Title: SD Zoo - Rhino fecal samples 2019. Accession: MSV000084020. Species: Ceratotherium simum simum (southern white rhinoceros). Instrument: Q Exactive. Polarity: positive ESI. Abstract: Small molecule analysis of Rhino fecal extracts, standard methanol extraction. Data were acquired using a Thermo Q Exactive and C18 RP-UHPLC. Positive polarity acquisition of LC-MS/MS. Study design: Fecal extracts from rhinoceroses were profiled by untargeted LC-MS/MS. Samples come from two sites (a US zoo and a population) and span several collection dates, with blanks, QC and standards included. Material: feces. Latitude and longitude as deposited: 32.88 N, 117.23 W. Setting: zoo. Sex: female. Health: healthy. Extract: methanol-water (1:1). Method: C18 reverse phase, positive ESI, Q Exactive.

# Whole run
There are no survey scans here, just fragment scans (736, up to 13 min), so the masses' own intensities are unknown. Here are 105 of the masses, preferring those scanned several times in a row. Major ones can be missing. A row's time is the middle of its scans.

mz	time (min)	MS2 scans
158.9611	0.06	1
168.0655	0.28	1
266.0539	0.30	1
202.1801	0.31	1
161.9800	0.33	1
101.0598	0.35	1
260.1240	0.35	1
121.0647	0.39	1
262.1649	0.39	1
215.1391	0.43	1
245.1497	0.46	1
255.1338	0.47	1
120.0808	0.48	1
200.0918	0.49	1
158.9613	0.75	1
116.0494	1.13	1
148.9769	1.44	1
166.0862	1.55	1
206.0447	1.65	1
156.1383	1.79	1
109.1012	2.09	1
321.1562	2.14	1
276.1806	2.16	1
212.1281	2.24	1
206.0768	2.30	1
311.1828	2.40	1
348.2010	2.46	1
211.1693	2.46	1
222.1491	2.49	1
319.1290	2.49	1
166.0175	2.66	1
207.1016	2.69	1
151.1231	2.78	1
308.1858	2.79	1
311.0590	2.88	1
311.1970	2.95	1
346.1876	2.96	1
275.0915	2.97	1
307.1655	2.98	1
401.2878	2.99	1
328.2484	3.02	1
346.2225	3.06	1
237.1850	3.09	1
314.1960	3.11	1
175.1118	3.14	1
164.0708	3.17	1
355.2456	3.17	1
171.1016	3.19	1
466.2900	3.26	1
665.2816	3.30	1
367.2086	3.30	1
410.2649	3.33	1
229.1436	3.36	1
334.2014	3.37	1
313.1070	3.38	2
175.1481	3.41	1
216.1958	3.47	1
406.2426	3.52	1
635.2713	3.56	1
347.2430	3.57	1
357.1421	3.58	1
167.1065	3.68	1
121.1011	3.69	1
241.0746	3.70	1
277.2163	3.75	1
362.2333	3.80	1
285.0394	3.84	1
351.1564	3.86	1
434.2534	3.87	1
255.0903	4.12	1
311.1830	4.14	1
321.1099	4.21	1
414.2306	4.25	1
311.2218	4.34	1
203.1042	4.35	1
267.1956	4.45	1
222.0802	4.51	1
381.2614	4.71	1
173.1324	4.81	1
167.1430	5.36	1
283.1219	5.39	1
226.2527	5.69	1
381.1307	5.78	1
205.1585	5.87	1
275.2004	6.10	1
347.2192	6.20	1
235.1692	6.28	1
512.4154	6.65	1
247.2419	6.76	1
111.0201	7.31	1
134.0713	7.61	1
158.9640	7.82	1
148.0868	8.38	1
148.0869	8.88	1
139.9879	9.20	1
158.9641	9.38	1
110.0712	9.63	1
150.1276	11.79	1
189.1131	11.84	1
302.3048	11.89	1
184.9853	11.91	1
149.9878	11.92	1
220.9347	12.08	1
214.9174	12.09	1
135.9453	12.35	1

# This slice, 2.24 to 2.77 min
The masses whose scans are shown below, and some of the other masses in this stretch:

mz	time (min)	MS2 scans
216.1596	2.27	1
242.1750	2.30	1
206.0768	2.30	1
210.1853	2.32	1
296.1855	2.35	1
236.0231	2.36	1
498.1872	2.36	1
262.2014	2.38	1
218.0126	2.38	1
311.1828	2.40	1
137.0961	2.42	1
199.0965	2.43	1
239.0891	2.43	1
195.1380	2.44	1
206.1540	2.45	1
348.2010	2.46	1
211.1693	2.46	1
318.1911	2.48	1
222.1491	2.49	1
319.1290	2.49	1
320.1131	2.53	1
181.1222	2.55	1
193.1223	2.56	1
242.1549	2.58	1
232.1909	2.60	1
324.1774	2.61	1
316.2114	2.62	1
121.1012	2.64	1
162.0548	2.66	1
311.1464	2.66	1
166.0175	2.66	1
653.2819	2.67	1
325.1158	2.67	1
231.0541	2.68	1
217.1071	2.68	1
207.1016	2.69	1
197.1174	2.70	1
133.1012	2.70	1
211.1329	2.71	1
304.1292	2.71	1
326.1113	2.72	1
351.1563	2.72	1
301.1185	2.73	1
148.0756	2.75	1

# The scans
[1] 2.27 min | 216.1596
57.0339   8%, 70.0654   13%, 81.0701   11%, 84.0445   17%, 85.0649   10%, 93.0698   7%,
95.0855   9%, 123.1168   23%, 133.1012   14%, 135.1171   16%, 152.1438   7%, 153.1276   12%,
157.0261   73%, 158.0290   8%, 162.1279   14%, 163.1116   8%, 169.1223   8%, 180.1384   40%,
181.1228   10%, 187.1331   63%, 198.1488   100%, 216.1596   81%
Losses from the precursor: H2O to 198.1488, H2O + NH3 to 181.1228, 2 H2O to 180.1384, 3 H2O to 162.1279. C11H22NO3+; most likely C11H21NO3 as [M+H]+. No structure assigned. Estimated probability 0.80.

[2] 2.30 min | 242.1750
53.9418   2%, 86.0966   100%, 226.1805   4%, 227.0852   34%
Ion formula probably C13H24NO3+. Estimated probability 0.89. Class: Carboxylic acids and derivatives.

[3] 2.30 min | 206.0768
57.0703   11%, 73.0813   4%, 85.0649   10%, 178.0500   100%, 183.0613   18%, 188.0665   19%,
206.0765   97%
Losses from the precursor: H2O to 188.0665. Formula: undetermined. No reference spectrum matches.

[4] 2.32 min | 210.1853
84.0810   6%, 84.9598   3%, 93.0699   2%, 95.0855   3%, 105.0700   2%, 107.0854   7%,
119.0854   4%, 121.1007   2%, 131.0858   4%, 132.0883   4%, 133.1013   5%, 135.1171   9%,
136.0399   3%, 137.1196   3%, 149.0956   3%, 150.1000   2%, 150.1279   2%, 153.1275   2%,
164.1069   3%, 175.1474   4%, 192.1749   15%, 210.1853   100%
Losses from the precursor: H2O to 192.1749, H2O + NH3 to 175.1474. C13H24NO+; most likely C13H23NO as [M+H]+. No structure assigned. Estimated probability 0.72.
Structure candidates for C13H23NO [M+H]+, most likely first: Labienoxime, C=CC(C)=CCC(C)(C)C(=NO)C(C)C: 0.14; 3-(1-aminopropyl)adamantan-1-ol, CCC(N)C12CC3CC(CC(O)(C3)C1)C2: 0.11; 3-ethyl-N,N-dimethyl-2-oxatricyclo[3.3.1.13,7]decan-1-amine, CCC12CC3CC(C1)CC(N(C)C)(C3)O2: 0.05; something else: 0.70

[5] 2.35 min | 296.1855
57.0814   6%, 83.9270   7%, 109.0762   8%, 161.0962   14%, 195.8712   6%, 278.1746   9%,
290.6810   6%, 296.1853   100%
Losses from the precursor: H2O to 278.1746. Assigned product ions: 278.1746 C16H24NO3+, 161.0962 C11H13O+. Ion formula probably C16H26NO4+.

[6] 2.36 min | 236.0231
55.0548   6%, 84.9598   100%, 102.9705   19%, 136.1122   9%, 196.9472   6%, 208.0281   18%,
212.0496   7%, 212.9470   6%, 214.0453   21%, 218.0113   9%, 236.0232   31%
Probably not a sample metabolite as such: calcium adduct ion, CaC9H10NO4+. Estimated probability 0.57.

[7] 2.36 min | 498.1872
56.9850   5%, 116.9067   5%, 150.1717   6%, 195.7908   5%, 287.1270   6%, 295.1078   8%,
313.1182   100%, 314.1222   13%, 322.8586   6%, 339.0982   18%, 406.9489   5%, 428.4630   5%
Candidate ion formulas, none certain: C25H28N3O8+, score 0.29. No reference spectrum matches.

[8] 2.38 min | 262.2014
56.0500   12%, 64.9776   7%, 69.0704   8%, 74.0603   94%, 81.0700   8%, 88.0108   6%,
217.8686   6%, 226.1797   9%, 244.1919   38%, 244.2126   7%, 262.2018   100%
C13H28NO4+; most likely C13H27NO4 as [M+H]+. No structure assigned. Estimated probability 0.92.

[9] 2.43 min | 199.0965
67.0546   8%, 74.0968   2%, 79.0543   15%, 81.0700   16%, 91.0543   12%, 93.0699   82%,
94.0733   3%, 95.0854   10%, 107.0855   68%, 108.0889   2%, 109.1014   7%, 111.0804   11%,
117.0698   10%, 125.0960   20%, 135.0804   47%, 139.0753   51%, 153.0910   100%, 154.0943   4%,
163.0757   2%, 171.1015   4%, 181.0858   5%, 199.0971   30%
Fragments: 153.0910 C9H13O2+, 139.0753 C8H11O2+, 135.0804 C9H11O+, 125.0960 C8H13O+, 107.0855 C8H11+, 93.0699 C7H9+. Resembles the [M+H]+ spectrum of Hydroxyphenyllactic acid (O=C(O)C(O)Cc1ccc(O)cc1, m/z 183.0652); the precursor differs by +CH4. That gives C10H14O4 ([M+H]+). The link is tentative.

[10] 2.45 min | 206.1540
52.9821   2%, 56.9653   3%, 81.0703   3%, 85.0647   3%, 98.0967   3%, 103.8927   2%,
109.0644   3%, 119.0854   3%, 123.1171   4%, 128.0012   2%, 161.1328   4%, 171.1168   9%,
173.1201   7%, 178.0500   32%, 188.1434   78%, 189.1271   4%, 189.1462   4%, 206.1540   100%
Composition C13H20NO+; not identified further. Estimated probability 0.99.

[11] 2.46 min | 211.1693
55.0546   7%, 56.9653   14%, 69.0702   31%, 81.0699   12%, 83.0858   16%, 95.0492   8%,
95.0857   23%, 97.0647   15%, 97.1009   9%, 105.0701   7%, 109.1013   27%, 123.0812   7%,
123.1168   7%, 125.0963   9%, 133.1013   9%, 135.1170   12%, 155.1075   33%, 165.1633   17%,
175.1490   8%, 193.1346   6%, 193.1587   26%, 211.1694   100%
Composition C13H23O2+; not identified further. Estimated probability 1.00.

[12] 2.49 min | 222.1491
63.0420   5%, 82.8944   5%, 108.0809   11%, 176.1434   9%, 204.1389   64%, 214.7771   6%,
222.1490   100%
Fragments: 204.1389 C13H18NO+, 108.0809 C7H10N+. Composition C13H20NO2+; not identified further. Estimated probability 0.97.

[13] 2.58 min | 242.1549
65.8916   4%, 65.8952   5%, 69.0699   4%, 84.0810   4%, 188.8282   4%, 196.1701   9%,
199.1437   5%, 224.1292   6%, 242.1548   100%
Composition C11H25NNaOS+; not identified further. This ion alone may not settle the call.

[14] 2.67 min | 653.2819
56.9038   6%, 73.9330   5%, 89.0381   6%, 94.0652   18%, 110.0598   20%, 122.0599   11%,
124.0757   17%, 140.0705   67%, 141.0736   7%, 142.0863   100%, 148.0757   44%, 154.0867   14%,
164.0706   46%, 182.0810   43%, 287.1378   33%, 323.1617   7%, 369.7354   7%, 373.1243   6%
Ion formula probably C33H41N4O10+. Estimated probability 0.52.

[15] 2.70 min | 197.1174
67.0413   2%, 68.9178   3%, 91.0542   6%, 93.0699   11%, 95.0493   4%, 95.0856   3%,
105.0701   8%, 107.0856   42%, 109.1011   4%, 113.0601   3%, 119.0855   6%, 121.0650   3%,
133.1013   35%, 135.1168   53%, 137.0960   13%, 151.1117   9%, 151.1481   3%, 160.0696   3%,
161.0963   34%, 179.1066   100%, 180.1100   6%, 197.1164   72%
[M+H]+ of Loliolide (C11H16O3); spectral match. CC1(C)CC(O)CC2(C)OC(=O)C=C12 A positional isomer or stereoisomer could give the same spectrum. Belongs to Organoheterocyclic compounds / Benzofurans.

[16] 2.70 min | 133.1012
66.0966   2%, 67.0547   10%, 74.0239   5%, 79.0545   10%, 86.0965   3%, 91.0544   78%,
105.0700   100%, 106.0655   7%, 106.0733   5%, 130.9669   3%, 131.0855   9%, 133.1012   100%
Fragment formulas: 105.0700 C8H9+, 91.0544 C7H7+, 79.0545 C6H7+, 67.0547 C5H7+. Composition C10H13+; not identified further. May be an in-source fragment. Estimated probability 1.00.

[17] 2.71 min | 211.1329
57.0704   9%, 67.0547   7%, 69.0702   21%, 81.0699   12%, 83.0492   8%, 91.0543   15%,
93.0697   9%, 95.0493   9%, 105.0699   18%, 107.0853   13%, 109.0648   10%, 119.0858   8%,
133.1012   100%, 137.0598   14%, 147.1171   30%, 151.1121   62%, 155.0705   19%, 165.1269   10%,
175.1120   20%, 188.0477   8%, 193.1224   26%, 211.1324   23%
Losses: H2O (water) to 193.1224, H4O2 (two waters) to 175.1120, C2H4O2 (acetic acid) to 151.1121. Neutral formula C12H18O3 ([M+H]+); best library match Jasmonic acid, SMILES CCC=CCC1C(=O)CCC1CC(=O)O. Compound class: Lipids and lipid-like molecules / Fatty Acyls.

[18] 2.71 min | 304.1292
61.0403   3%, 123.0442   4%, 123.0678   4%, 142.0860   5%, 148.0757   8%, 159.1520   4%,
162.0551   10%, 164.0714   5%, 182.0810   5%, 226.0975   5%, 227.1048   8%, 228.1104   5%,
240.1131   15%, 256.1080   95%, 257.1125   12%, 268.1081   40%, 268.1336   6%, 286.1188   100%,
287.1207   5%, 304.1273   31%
Ion formula probably C15H18N3O4+. Estimated probability 0.84.

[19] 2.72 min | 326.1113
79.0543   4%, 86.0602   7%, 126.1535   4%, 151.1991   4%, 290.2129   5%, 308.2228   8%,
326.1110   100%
Ion formula probably C15H17N3NaO4+. This ion alone may not settle the call.

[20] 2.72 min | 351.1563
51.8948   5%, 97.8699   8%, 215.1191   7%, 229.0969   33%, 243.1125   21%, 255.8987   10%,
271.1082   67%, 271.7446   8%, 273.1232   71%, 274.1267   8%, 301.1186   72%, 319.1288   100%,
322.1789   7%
C17H23N2O6+; most likely C17H22N2O6 as [M+H]+. No structure assigned. Estimated probability 0.86.

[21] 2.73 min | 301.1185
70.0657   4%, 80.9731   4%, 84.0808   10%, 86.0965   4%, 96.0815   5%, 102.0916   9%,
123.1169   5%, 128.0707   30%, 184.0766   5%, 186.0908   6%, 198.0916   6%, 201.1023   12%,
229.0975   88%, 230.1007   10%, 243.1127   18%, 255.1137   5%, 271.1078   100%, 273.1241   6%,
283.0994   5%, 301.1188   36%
Ion formula probably C16H17N2O4+. This ion alone may not settle the call. Estimated probability 0.77.

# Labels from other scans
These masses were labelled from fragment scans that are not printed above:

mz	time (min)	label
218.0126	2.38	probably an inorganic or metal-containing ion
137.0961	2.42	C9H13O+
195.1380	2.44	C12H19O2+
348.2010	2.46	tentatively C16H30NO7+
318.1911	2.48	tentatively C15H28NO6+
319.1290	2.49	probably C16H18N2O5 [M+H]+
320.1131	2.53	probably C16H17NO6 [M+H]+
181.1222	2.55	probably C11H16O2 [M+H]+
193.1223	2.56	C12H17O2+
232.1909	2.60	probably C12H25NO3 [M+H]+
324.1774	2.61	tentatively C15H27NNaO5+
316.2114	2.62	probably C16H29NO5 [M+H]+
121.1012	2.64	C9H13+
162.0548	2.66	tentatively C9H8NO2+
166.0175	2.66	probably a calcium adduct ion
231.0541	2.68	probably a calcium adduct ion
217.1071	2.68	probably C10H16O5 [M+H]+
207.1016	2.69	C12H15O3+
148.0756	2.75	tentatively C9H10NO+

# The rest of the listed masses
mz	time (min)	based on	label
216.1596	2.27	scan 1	probably C11H21NO3 [M+H]+
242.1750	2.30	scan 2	tentatively C13H24NO3+
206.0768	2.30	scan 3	not assigned
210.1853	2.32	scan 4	probably C13H23NO [M+H]+
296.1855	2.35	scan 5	tentatively C16H26NO4+
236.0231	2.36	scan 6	probably a calcium adduct ion
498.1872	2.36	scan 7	not assigned
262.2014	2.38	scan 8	probably C13H27NO4 [M+H]+
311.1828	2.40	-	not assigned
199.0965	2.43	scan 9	probably C10H14O4 [M+H]+
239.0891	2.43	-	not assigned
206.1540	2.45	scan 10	C13H20NO+
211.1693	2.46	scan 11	C13H23O2+
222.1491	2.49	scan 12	C13H20NO2+
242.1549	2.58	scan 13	probably C11H25NNaOS+
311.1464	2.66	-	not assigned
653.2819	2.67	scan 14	tentatively C33H41N4O10+
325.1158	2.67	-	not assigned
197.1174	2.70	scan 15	putatively Loliolide, C11H16O3 [M+H]+
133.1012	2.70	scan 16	C10H13+
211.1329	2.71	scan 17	putatively Jasmonic acid, C12H18O3 [M+H]+
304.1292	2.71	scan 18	tentatively C15H18N3O4+
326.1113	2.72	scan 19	tentatively C15H17N3NaO4+
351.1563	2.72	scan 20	probably C17H22N2O6 [M+H]+
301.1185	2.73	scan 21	tentatively C16H17N2O4+